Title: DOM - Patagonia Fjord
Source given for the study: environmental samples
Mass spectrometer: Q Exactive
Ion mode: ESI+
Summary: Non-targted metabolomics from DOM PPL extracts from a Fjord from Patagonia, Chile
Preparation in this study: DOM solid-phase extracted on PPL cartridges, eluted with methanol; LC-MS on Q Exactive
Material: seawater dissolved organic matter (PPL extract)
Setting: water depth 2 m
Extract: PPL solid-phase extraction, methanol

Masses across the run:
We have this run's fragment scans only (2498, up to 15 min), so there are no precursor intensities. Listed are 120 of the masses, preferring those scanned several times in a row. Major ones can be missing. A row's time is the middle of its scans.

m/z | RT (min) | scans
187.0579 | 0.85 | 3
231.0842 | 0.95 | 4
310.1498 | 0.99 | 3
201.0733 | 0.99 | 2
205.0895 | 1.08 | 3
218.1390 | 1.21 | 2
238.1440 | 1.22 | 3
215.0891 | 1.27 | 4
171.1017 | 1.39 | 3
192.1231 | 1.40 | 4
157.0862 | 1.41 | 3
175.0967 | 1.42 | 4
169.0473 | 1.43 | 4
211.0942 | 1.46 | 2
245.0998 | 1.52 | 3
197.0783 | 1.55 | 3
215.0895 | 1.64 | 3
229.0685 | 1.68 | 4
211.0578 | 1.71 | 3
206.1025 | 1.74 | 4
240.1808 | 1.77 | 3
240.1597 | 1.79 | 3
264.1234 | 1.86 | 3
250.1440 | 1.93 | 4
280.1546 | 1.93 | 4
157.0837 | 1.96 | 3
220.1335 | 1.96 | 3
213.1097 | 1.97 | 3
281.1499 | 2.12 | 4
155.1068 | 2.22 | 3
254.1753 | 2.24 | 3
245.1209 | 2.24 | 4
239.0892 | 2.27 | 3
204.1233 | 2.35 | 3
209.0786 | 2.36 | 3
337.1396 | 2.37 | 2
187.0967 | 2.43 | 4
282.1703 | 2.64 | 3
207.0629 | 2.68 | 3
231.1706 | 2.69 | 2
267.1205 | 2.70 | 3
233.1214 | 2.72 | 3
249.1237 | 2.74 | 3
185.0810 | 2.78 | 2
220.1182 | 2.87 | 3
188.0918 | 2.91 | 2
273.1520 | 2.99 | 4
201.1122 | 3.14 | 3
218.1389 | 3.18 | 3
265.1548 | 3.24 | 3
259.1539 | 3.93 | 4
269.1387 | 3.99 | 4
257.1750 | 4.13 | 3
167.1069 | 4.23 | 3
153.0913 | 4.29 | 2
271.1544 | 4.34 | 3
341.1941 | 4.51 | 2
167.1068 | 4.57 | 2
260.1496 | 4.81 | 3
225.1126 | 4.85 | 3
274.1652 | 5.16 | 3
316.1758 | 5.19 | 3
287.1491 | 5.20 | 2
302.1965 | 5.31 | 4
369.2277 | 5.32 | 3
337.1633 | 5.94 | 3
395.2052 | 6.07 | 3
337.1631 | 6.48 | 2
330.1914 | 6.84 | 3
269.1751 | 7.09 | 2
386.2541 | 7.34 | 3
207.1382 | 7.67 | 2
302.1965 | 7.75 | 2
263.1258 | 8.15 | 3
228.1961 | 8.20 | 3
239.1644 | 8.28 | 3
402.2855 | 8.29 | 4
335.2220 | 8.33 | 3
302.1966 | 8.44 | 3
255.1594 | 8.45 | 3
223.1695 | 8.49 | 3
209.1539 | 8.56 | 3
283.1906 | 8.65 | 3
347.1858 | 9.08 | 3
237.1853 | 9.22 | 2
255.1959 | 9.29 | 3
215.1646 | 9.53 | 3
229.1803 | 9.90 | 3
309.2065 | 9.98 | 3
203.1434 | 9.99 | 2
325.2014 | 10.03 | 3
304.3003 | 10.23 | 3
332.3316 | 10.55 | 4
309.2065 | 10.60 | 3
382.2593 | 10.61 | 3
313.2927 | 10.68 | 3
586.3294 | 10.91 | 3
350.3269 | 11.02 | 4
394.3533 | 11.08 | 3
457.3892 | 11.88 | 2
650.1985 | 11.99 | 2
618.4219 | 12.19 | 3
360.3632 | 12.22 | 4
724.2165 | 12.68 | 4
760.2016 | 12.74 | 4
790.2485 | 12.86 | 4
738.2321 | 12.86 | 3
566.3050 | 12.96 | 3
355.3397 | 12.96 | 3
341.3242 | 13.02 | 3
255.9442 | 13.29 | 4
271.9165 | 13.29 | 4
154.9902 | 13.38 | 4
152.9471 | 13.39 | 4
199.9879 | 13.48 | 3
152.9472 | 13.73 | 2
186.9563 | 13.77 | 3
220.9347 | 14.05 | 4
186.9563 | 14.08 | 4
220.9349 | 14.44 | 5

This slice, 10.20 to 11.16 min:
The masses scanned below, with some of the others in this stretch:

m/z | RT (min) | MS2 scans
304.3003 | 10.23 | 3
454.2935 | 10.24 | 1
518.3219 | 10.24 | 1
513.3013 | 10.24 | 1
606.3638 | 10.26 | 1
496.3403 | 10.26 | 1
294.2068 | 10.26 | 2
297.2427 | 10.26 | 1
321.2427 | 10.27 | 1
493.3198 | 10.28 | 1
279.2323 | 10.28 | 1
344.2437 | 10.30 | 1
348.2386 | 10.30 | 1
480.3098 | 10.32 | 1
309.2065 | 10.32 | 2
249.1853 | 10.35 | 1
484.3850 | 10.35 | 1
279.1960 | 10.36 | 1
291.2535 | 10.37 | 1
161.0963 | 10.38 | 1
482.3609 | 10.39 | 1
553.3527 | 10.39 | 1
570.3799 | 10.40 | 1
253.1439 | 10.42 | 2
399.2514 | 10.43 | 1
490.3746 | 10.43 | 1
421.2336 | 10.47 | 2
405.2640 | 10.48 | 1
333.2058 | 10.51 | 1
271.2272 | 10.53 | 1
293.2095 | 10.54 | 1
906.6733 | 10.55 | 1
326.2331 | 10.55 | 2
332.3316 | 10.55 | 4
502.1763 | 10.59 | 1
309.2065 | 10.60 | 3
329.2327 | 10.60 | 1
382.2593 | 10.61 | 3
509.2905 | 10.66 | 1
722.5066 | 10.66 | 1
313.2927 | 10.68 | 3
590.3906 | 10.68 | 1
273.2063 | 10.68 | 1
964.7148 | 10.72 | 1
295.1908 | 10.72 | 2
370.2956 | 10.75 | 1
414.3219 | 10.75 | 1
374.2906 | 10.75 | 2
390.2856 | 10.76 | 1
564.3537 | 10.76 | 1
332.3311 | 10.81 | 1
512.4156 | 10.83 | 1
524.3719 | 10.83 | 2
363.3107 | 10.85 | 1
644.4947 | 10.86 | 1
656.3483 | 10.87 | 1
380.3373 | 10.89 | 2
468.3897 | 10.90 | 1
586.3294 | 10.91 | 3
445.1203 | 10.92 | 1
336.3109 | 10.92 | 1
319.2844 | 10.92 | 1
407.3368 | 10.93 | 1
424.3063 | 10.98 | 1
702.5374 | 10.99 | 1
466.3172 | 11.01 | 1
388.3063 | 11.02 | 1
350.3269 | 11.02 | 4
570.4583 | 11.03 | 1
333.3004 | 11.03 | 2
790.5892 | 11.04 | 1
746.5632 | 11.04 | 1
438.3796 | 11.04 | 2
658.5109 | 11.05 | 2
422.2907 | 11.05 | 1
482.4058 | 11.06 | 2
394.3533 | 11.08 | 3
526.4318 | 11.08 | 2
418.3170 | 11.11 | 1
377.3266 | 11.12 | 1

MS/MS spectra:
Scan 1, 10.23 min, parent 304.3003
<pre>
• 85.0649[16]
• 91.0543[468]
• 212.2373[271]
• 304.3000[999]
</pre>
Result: Ion formula C21H38N+; adduct and structure open. Estimated probability 1.00. Class: Benzene and substituted derivatives.
Assigned peaks:
- 91.0543 C7H7+
- 212.2373 C14H30N+
- 304.3000 C21H38N+ (precursor)

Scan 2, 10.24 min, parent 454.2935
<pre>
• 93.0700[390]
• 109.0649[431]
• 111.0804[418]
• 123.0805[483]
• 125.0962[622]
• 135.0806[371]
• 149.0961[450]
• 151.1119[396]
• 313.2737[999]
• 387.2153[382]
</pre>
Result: Lipid: LPE 16:0 (C21H44NO7P, [M+H]+).
Assigned peaks:
- 93.0700 C7H9+
- 109.0649 C7H9O+
- 111.0804 C7H11O+
- 125.0962 C8H13O+
- 151.1119 C10H15O+
- 313.2737 C19H37O3+

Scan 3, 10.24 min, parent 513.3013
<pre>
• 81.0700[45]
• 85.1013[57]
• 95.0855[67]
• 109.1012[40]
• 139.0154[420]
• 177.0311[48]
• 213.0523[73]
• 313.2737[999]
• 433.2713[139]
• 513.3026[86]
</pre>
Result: Fragments with one fitting formula: 95.0855 C7H11+, 85.1013 C6H13+. Formula candidates: C29H46NaO4S+, score 0.15. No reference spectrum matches.

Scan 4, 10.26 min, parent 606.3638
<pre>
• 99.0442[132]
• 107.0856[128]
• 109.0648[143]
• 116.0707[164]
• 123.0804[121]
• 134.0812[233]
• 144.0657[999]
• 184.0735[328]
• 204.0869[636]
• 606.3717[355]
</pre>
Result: Formula candidates: C33H52NO9+, score 0.75. If C33H52NO9+: fragment formulas: 204.0869 C8H14NO5+, 109.0648 C7H9O+, 107.0856 C8H11+, 99.0442 C5H7O2+. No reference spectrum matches.

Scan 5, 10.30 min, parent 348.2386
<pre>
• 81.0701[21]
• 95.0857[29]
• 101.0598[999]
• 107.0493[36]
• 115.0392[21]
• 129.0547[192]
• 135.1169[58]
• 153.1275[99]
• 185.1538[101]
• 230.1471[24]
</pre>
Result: [M+NH4]+ of C17H30O6; a weak lead is 6-(5-hexoxy-5-oxopentanoyl)oxyhexanoic acid, CCCCCCOC(=O)CCCC(=O)OCCCCCC(=O)O or something close to it. Estimated probability 0.52. Class: Fatty Acyls.
Assigned peaks:
- 101.0598 C5H9O2+
- 129.0547 C6H9O3+
- 135.1169 C10H15+
- 153.1275 C10H17O+
- 185.1538 C11H21O2+

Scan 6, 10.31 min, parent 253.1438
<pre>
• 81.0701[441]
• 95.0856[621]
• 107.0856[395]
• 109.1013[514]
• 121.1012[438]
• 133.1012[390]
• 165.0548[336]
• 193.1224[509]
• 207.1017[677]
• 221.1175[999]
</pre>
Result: Likely formula C14H20O4 ([M+H]+, ion C14H21O4+). Estimated probability 0.77.
Assigned peaks:
- 81.0701 C6H9+
- 95.0856 C7H11+
- 107.0856 C8H11+
- 109.1013 C8H13+
- 165.0548 C9H9O3+
- 193.1224 C12H17O2+
- 207.1017 C12H15O3+
- 221.1175 C13H17O3+

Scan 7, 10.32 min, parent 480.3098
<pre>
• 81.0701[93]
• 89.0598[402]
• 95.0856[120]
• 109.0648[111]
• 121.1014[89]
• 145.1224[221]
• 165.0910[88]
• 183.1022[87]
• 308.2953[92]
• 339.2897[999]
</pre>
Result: lysophosphatidylethanolamine; LPE 18:1; C23H46NO7P; [M+H]+.
Assigned peaks:
- 81.0701 C6H9+
- 89.0598 C4H9O2+
- 95.0856 C7H11+
- 109.0648 C7H9O+
- 145.1224 C8H17O2+
- 165.0910 C10H13O2+
- 183.1022 C10H15O3+
- 308.2953 C20H38NO+
- 339.2897 C21H39O3+

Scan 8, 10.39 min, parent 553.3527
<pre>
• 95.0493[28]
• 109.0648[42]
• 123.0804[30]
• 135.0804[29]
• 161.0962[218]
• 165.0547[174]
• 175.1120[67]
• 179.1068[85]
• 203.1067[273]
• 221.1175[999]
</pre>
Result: Formula candidates: C34H49O6+, score 0.85; C26H53N2O8S+, score 0.10. If C34H49O6+: fragments: 221.1175 C13H17O3+, 203.1067 C13H15O2+, 179.1068 C11H15O2+, 175.1120 C12H15O+, 165.0547 C9H9O3+, 161.0962 C11H13O+, 109.0648 C7H9O+. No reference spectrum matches.

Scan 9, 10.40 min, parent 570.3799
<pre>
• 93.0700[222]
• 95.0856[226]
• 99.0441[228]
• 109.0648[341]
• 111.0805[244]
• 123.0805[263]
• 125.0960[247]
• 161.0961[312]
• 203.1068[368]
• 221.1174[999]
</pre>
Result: Ion formula probably C34H52NO6+. Estimated probability 0.60.
Assigned peaks:
- 93.0700 C7H9+
- 95.0856 C7H11+
- 99.0441 C5H7O2+
- 109.0648 C7H9O+
- 111.0805 C7H11O+
- 125.0960 C8H13O+
- 161.0961 C11H13O+
- 203.1068 C13H15O2+
- 221.1174 C13H17O3+

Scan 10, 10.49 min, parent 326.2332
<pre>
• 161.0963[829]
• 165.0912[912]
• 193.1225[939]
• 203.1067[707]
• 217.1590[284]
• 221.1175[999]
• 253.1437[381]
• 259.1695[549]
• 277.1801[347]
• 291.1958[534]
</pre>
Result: Likely formula C18H28O4 ([M+NH4]+, ion C18H32NO4+). Estimated probability 0.86.
Assigned peaks:
- 161.0963 C11H13O+
- 165.0912 C10H13O2+
- 193.1225 C12H17O2+
- 217.1590 C15H21O+
- 253.1437 C14H21O4+
- 259.1695 C17H23O2+
- 277.1801 C17H25O3+
- 291.1958 C18H27O3+

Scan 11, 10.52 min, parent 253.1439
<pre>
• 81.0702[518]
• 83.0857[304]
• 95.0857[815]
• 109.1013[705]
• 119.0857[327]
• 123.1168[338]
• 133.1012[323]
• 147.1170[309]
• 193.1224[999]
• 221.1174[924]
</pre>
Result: Likely formula C14H20O4 ([M+H]+, ion C14H21O4+). Estimated probability 0.79.
Assigned peaks:
- 81.0702 C6H9+
- 83.0857 C6H11+
- 95.0857 C7H11+
- 109.1013 C8H13+
- 119.0857 C9H11+
- 123.1168 C9H15+
- 147.1170 C11H15+
- 193.1224 C12H17O2+
- 221.1174 C13H17O3+

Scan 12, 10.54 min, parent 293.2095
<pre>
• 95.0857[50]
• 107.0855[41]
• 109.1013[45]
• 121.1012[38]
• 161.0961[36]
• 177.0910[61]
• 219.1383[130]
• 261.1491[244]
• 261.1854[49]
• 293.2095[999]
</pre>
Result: Likely formula C16H30O3 ([M+Na]+, ion C16H30NaO3+). This ion alone may not settle the call. Estimated probability 0.84.
Assigned peaks:
- 95.0857 C7H11+
- 107.0855 C8H11+
- 109.1013 C8H13+
- 293.2095 C16H30NaO3+ (precursor)

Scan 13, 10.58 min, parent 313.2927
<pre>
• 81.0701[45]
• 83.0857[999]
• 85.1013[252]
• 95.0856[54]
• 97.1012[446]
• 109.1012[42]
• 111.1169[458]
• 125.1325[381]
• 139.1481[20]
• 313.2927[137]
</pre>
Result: Ion formula probably C20H41S+. Estimated probability 0.53.
Assigned peaks:
- 81.0701 C6H9+
- 83.0857 C6H11+
- 85.1013 C6H13+
- 95.0856 C7H11+
- 97.1012 C7H13+
- 109.1012 C8H13+
- 111.1169 C8H15+
- 125.1325 C9H17+
- 313.2927 C20H41S+ (precursor)

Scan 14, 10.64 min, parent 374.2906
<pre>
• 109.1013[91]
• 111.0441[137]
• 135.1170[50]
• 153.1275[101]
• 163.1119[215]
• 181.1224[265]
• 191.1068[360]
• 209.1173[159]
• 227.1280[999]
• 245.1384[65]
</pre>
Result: Likely formula C20H36O5 ([M+NH4]+, ion C20H40NO5+). Much of the strong signal is not assigned to this ion.

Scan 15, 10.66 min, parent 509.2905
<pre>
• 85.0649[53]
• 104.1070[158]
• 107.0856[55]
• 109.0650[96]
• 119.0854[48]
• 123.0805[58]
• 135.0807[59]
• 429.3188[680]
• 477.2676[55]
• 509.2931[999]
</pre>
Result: Fragments with one fitting formula: 119.0854 C9H11+, 109.0650 C7H9O+, 107.0856 C8H11+, 104.1070 C5H14NO+, 85.0649 C5H9O+. No confident formula. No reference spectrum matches.

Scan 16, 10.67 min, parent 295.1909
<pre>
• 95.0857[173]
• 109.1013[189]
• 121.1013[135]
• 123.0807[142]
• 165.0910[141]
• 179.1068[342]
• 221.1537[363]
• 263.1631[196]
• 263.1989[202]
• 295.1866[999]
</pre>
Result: Fragments with one fitting formula: 109.1013 C8H13+, 95.0857 C7H11+. No confident formula. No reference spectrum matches.

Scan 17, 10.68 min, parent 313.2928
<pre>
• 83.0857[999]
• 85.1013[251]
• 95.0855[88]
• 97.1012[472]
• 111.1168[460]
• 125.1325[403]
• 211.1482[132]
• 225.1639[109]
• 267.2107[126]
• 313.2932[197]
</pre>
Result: Ion formula probably C20H41S+. Estimated probability 0.53.
Assigned peaks:
- 83.0857 C6H11+
- 85.1013 C6H13+
- 95.0855 C7H11+
- 97.1012 C7H13+
- 111.1168 C8H15+
- 125.1325 C9H17+
- 313.2932 C20H41S+ (precursor)

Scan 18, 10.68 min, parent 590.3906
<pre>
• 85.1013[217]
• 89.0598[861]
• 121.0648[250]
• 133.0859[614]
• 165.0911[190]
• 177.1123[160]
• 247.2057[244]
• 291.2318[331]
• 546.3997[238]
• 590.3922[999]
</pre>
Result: Ion formula probably C30H56NO10+. Estimated probability 0.79.
Assigned peaks:
- 85.1013 C6H13+
- 89.0598 C4H9O2+
- 121.0648 C8H9O+
- 165.0911 C10H13O2+
- 177.1123 C8H17O4+
- 247.2057 C17H27O+
- 291.2318 C19H31O2+
- 546.3997 C29H56NO8+
- 590.3922 C30H56NO10+ (precursor)

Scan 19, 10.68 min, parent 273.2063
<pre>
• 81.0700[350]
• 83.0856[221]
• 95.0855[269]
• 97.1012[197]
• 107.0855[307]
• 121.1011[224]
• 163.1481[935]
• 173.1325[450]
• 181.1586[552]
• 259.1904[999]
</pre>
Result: Likely formula C15H28O4 ([M+H]+, ion C15H29O4+). Estimated probability 0.99. Class: Fatty Acyls.
Assigned peaks:
- 81.0700 C6H9+
- 83.0856 C6H11+
- 95.0855 C7H11+
- 97.1012 C7H13+
- 107.0855 C8H11+
- 163.1481 C12H19+
- 173.1325 C13H17+
- 181.1586 C12H21O+
- 259.1904 C14H27O4+
Possible structures for C15H28O4 [M+H]+ (probability):
- Dimethyl brassylate, COC(=O)CCCCCCCCCCCC(=O)OC, p=15%
- other, p=85%

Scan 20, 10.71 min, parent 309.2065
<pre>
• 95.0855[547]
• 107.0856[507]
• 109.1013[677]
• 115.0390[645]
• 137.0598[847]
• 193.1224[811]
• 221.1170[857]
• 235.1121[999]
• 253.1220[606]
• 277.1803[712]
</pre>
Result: This mass peaks at the same time as that of scan 10, and the two masses fit one molecule, C18H28O4, as [M+NH4]+ there and [M+H]+ here. That would make the ion C18H29O4+.
Assigned peaks:
- 95.0855 C7H11+
- 107.0856 C8H11+
- 109.1013 C8H13+
- 115.0390 C5H7O3+
- 137.0598 C8H9O2+
- 193.1224 C12H17O2+
- 221.1170 C13H17O3+
- 277.1803 C17H25O3+

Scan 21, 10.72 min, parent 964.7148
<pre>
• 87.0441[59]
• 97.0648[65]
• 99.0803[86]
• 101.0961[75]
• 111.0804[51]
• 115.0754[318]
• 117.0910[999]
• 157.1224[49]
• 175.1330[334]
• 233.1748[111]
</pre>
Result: [M+NH4]+ of C48H98O17; best candidate, uncertain: CC(O)COC(C)COC(C)COC(C)COC(C)COC(C)COC(C)COC(C)COC(C)COC(C)COC(C)COC(C)COC(C)COC(C)COC(C)COC(C)CO. Estimated probability 0.68. Class: Organooxygen compounds.
Assigned peaks:
- 87.0441 C4H7O2+
- 97.0648 C6H9O+
- 99.0803 C6H11O+
- 101.0961 C6H13O+
- 111.0804 C7H11O+
- 115.0754 C6H11O2+
- 117.0910 C6H13O2+
- 157.1224 C9H17O2+
- 175.1330 C9H19O3+
- 233.1748 C12H25O4+
Possible structures for C48H98O17 [M+NH4]+ (probability):
- CC(O)COC(C)COC(C)COC(C)COC(C)COC(C)COC(C)COC(C)COC(C)COC(C)COC(C)COC(C)COC(C)COC(C)COC(C)COC(C)CO, p=68%
- OCCCOCCCOCCCOCCCOCCCOCCCOCCCOCCCOCCCOCCCOCCCOCCCOCCCOCCCOCCCOCCCO, p=9%
- other, p=23%

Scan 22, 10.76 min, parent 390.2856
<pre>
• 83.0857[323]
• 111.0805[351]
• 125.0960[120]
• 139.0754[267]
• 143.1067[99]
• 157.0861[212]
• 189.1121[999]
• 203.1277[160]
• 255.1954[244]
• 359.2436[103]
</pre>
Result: Likely formula C20H36O6 ([M+NH4]+, ion C20H40NO6+). Estimated probability 0.89.
Assigned peaks:
- 83.0857 C6H11+
- 111.0805 C7H11O+
- 125.0960 C8H13O+
- 139.0754 C8H11O2+
- 143.1067 C8H15O2+
- 157.0861 C8H13O3+
- 189.1121 C9H17O4+
- 203.1277 C10H19O4+
- 255.1954 C15H27O3+
- 359.2436 C19H35O6+

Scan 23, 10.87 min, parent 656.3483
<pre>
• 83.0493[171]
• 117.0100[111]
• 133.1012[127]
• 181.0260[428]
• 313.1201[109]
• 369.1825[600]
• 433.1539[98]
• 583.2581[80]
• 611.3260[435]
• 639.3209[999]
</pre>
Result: Neutral losses: NH3 to 639.3209, CH3NO to 611.3260. Fragments with one fitting formula: 83.0493 C5H7O+. No confident formula. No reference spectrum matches.

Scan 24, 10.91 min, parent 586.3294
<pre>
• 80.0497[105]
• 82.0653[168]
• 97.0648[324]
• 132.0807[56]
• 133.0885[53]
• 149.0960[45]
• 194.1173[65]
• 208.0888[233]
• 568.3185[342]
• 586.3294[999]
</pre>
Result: Neutral losses: H2O to 568.3185. Formula candidates: C33H49NO6P+, score 0.76; C35H44N3O5+, score 0.21. If C33H49NO6P+: assigned product ions: 568.3185 C33H47NO5P+, 194.1173 C11H16NO2+, 132.0807 C9H10N+, 97.0648 C6H9O+, 82.0653 C5H8N+, 80.0497 C5H6N+. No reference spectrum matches.

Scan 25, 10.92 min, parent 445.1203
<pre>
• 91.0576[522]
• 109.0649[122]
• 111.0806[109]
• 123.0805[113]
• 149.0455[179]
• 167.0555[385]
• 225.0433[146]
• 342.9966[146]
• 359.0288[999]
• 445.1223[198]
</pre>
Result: Reads as siloxane background ion. Estimated probability 0.61.

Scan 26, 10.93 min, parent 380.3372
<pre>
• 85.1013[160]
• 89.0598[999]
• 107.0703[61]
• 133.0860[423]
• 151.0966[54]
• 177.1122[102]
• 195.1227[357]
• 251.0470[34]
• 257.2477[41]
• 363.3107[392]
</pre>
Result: [M+NH4]+ of C20H42O5; probably 3,6,9,12-Tetraoxatetracosan-1-ol, CCCCCCCCCCCCOCCOCCOCCOCCO or a near isomer. Estimated probability 0.83. Class: Organooxygen compounds.
Assigned peaks:
- 85.1013 C6H13+
- 107.0703 C4H11O3+
- 151.0966 C6H15O4+
- 195.1227 C8H19O5+
- 363.3107 C20H43O5+

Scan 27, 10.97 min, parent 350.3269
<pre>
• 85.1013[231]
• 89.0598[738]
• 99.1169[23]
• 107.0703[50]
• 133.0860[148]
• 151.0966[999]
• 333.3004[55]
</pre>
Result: [M+NH4]+ of C19H40O4; a weak lead is 2-[2-(2-tridecoxyethoxy)ethoxy]ethanol, CCCCCCCCCCCCCOCCOCCOCCO or something close to it. Estimated probability 0.57. Class: Organooxygen compounds.
Assigned peaks:
- 85.1013 C6H13+
- 107.0703 C4H11O3+
- 151.0966 C6H15O4+
- 333.3004 C19H41O4+

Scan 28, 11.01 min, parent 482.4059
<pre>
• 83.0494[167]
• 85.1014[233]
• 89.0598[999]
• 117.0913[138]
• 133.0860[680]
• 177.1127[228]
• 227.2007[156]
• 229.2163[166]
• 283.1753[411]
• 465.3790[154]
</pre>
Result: Likely formula C25H52O7 ([M+NH4]+, ion C25H56NO7+). Estimated probability 0.83. Class: Organooxygen compounds. A better scan would help confirm this.
Assigned peaks:
- 83.0494 C5H7O+
- 85.1014 C6H13+
- 117.0913 C6H13O2+
- 227.2007 C14H27O2+
- 229.2163 C14H29O2+
- 283.1753 C12H27O7+
- 465.3790 C25H53O7+
Possible structures for C25H52O7 [M+NH4]+ (probability):
- CCCCCCCCCCCCCOCCOCCOCCOCCOCCOCCO, p=22%
- CCCCCCCCCCCC(C)OCCOCCOCCOCCOCCOCCO (in silico), p=6%
- other, p=72%

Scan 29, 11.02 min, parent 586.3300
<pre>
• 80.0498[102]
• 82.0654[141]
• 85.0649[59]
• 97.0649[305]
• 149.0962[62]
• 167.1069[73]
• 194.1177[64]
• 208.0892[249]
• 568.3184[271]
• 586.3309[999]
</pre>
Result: Neutral losses: H2O to 568.3184. Formula candidates: C33H49NO6P+, score 0.87. If C33H49NO6P+: fragments: 568.3184 C33H47NO5P+, 194.1177 C11H16NO2+, 167.1069 C10H15O2+, 97.0649 C6H9O+, 85.0649 C5H9O+, 82.0654 C5H8N+, 80.0498 C5H6N+. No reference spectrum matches.

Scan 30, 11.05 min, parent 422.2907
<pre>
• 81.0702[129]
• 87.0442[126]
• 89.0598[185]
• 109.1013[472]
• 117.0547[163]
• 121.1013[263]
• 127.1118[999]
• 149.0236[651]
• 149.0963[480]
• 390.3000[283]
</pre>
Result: Ion formula probably C24H40NO5+. A better scan would help confirm this. Estimated probability 0.88.
Assigned peaks:
- 81.0702 C6H9+
- 87.0442 C4H7O2+
- 109.1013 C8H13+
- 117.0547 C5H9O3+
- 127.1118 C8H15O+
- 149.0236 C8H5O3+

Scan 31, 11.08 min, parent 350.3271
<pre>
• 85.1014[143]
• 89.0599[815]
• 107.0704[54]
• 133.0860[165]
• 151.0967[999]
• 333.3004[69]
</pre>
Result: [M+NH4]+ of C19H40O4; a weak lead is 2-[2-(2-tridecoxyethoxy)ethoxy]ethanol, CCCCCCCCCCCCCOCCOCCOCCO or something close to it. Estimated probability 0.57. Class: Organooxygen compounds.
Assigned peaks:
- 85.1014 C6H13+
- 107.0704 C4H11O3+
- 151.0967 C6H15O4+
- 333.3004 C19H41O4+

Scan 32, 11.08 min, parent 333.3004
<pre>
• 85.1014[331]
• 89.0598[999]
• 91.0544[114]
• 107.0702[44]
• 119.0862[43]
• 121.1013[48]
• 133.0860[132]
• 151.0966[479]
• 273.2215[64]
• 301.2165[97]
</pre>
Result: Comes out with scan 27, and together they fit one molecule, C19H40O4, as [M+NH4]+ there and [M+H]+ here. [M+H]+ of C19H40O4; a weak lead is 2-[2-(2-tridecoxyethoxy)ethoxy]ethanol, CCCCCCCCCCCCCOCCOCCOCCO or something close to it. Estimated probability 0.59. Class: Organooxygen compounds.
Assigned peaks:
- 85.1014 C6H13+
- 91.0544 C7H7+
- 107.0702 C4H11O3+
- 119.0862 C9H11+
- 151.0966 C6H15O4+

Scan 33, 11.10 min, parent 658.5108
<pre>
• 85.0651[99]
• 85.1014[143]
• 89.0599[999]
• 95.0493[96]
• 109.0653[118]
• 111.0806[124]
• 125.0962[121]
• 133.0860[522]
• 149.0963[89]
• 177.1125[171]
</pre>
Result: Likely formula C33H68O11 ([M+NH4]+, ion C33H72NO11+). Estimated probability 0.75. Class: Organooxygen compounds.
Assigned peaks:
- 85.0651 C5H9O+
- 85.1014 C6H13+
- 89.0599 C4H9O2+
- 95.0493 C6H7O+
- 109.0653 C7H9O+
- 111.0806 C7H11O+
- 125.0962 C8H13O+
- 177.1125 C8H17O4+
Possible structures for C33H68O11 [M+NH4]+ (probability):
- C13-Alcohol-10-ethoxylate, CCCCCCCCCCCCCOCCOCCOCCOCCOCCOCCOCCOCCOCCOCCO, p=20%
- other, p=80%

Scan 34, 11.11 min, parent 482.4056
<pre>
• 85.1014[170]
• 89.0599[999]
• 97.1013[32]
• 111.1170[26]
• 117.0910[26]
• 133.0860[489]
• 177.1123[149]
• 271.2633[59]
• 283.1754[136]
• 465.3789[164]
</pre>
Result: Likely formula C25H52O7 ([M+NH4]+, ion C25H56NO7+). Estimated probability 0.99. Class: Organooxygen compounds.
Assigned peaks:
- 85.1014 C6H13+
- 283.1754 C12H27O7+
- 465.3789 C25H53O7+

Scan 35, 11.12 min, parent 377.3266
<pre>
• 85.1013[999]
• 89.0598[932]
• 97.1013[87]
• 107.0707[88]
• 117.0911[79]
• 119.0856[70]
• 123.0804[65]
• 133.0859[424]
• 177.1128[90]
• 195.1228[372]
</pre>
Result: Ion formula C21H45O5+; adduct and structure open. Estimated probability 1.00. Class: Organooxygen compounds.
Assigned peaks:
- 85.1013 C6H13+
- 97.1013 C7H13+
- 107.0707 C4H11O3+
- 117.0911 C6H13O2+
- 119.0856 C9H11+
- 195.1228 C8H19O5+

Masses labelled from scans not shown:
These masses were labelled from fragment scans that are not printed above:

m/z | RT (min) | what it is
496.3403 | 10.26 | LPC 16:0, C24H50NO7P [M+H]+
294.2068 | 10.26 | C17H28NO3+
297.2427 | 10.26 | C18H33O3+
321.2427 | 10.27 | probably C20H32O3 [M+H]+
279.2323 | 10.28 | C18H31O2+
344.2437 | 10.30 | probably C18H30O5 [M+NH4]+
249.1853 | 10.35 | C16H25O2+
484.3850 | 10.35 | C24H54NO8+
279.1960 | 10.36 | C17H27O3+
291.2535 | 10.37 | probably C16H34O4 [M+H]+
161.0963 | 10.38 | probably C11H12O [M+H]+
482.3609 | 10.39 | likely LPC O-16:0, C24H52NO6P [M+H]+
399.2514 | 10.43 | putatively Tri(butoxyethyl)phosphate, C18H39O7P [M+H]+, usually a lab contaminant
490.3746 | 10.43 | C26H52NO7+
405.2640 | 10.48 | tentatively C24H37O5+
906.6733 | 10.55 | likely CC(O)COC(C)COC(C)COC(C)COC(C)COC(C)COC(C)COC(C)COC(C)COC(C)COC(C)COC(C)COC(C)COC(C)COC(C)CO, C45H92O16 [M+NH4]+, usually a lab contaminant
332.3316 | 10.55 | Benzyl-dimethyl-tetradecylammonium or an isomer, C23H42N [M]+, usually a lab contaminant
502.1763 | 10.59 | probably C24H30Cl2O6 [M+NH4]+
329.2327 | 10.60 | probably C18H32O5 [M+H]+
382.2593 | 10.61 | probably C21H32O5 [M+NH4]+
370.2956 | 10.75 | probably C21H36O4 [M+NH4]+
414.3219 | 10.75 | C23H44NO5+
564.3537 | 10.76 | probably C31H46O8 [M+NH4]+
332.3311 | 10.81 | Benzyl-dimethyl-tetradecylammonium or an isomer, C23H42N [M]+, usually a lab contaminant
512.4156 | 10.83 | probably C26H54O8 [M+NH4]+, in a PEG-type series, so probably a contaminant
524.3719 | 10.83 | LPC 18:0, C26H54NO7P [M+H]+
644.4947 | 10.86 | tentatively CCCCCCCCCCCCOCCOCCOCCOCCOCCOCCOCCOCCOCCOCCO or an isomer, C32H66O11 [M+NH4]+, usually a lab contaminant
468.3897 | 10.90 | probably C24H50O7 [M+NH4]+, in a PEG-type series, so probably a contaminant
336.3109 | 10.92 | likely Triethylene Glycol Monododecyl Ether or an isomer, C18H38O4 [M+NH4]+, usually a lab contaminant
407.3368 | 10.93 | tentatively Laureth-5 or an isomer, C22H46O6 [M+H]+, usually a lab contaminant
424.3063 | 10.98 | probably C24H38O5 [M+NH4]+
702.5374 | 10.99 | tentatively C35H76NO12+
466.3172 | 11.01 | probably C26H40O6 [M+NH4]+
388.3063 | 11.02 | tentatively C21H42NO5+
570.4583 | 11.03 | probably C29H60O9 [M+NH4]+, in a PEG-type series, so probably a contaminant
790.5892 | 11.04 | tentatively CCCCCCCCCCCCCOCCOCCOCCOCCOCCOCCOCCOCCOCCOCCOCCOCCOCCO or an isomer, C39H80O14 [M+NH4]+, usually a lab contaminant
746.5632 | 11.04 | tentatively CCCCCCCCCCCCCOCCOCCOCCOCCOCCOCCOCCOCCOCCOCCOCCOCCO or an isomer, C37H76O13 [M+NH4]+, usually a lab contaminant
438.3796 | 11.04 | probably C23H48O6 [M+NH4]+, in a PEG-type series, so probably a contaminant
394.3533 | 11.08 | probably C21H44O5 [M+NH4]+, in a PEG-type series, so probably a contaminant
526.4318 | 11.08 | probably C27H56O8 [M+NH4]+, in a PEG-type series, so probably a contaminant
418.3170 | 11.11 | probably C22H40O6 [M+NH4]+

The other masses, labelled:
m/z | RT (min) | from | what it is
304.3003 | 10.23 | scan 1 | C21H38N+
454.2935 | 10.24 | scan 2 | LPE 16:0, C21H44NO7P [M+H]+
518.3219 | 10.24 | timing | probably [M+Na]+ of the molecule that gives 496.3403 (LPC 16:0)
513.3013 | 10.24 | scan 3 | unlabelled
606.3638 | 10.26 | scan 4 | unlabelled
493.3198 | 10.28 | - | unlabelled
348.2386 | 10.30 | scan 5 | tentatively 6-(5-hexoxy-5-oxopentanoyl)oxyhexanoic acid or an isomer, C17H30O6 [M+NH4]+, usually a lab contaminant
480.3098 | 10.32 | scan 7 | LPE 18:1, C23H46NO7P [M+H]+
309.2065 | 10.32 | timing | probably [M+H-H2O]+ of the molecule that gives 344.2437 (C18H30O5)
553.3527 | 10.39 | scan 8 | unlabelled
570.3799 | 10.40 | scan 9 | tentatively C34H52NO6+
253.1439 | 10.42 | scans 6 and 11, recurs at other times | probably C14H20O4 [M+H]+ (perhaps background, or a peak's tail)
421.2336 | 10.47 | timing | probably [M+Na]+ of the molecule that gives 399.2514 (putatively Tri(butoxyethyl)phosphate), usually a lab contaminant
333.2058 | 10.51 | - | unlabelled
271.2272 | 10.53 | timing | probably [M+H]+ of the molecule that gives 293.2095 (C16H30O3)
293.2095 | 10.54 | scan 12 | probably C16H30O3 [M+Na]+
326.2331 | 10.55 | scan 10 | probably C18H28O4 [M+NH4]+
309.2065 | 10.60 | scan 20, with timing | probably [M+H]+ of the molecule that gives 326.2331 (C18H28O4)
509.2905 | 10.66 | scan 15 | unlabelled
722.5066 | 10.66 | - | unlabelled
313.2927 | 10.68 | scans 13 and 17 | tentatively C20H41S+
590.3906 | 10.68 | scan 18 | tentatively C30H56NO10+
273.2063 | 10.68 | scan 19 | probably C15H28O4 [M+H]+
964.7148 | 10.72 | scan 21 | tentatively CC(O)COC(C)COC(C)COC(C)COC(C)COC(C)COC(C)COC(C)COC(C)COC(C)COC(C)COC(C)COC(C)COC(C)COC(C)COC(C)CO, C48H98O17 [M+NH4]+, usually a lab contaminant
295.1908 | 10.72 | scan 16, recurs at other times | unlabelled (perhaps background, or a peak's tail)
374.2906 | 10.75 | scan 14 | probably C20H36O5 [M+NH4]+ (the spectrum may be mixed)
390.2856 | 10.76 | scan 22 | probably C20H36O6 [M+NH4]+
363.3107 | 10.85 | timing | probably [M+H]+ of the molecule that gives 380.3373 (likely 3,6,9,12-Tetraoxatetracosan-1-ol or an isomer), usually a lab contaminant
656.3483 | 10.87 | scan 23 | unlabelled
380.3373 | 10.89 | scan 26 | likely 3,6,9,12-Tetraoxatetracosan-1-ol or an isomer, C20H42O5 [M+NH4]+, usually a lab contaminant
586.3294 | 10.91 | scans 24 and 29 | unlabelled
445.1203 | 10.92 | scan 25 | probably a siloxane background ion
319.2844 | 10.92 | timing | probably [M+H]+ of the molecule that gives 336.3109 (likely Triethylene Glycol Monododecyl Ether or an isomer), usually a lab contaminant
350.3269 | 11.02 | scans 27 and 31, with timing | probably [M+NH4]+ of the molecule that gives 333.3004 (tentatively 2-[2-(2-tridecoxyethoxy)ethoxy]ethanol or an isomer), usually a lab contaminant
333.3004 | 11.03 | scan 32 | tentatively 2-[2-(2-tridecoxyethoxy)ethoxy]ethanol or an isomer, C19H40O4 [M+H]+, usually a lab contaminant
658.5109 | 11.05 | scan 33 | probably C33H68O11 [M+NH4]+
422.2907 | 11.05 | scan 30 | tentatively C24H40NO5+
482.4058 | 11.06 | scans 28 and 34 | probably C25H52O7 [M+NH4]+, in a PEG-type series, so probably a contaminant
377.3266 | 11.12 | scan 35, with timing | probably [M+H]+ of the molecule that gives 394.3533 (C21H44O5), in a PEG-type series, so probably a contaminant

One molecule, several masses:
- At 10.26 min, 2 masses probably come from one molecule, LPC 16:0 (C24H50NO7P): 496.3403 [M+H]+ and 518.3219 [M+Na]+.
- At 10.30 min, 2 masses probably come from one molecule, C18H30O5: 344.2437 [M+NH4]+ and 309.2065 [M+H-H2O]+.
- At 10.43 min, 2 masses probably come from one molecule, putatively Tri(butoxyethyl)phosphate (C18H39O7P), usually a lab contaminant: 399.2514 [M+H]+ and 421.2336 [M+Na]+.
- At 10.54 min, 2 masses probably come from one molecule, C16H30O3: 293.2095 [M+Na]+ and 271.2272 [M+H]+.
- At 10.55 min, 2 masses probably come from one molecule, C18H28O4: 326.2331 [M+NH4]+ and 309.2065 [M+H]+.
- At 10.89 min, 2 masses probably come from one molecule, likely 3,6,9,12-Tetraoxatetracosan-1-ol or an isomer (C20H42O5), usually a lab contaminant: 380.3373 [M+NH4]+ and 363.3107 [M+H]+.
- At 10.92 min, 2 masses probably come from one molecule, likely Triethylene Glycol Monododecyl Ether or an isomer (C18H38O4), usually a lab contaminant: 336.3109 [M+NH4]+ and 319.2844 [M+H]+.
- At 11.03 min, 2 masses probably come from one molecule, tentatively 2-[2-(2-tridecoxyethoxy)ethoxy]ethanol or an isomer (C19H40O4), usually a lab contaminant: 333.3004 [M+H]+ and 350.3269 [M+NH4]+.
- At 11.08 min, 2 masses probably come from one molecule, C21H44O5, in a PEG-type series, so probably a contaminant: 394.3533 [M+NH4]+ and 377.3266 [M+H]+.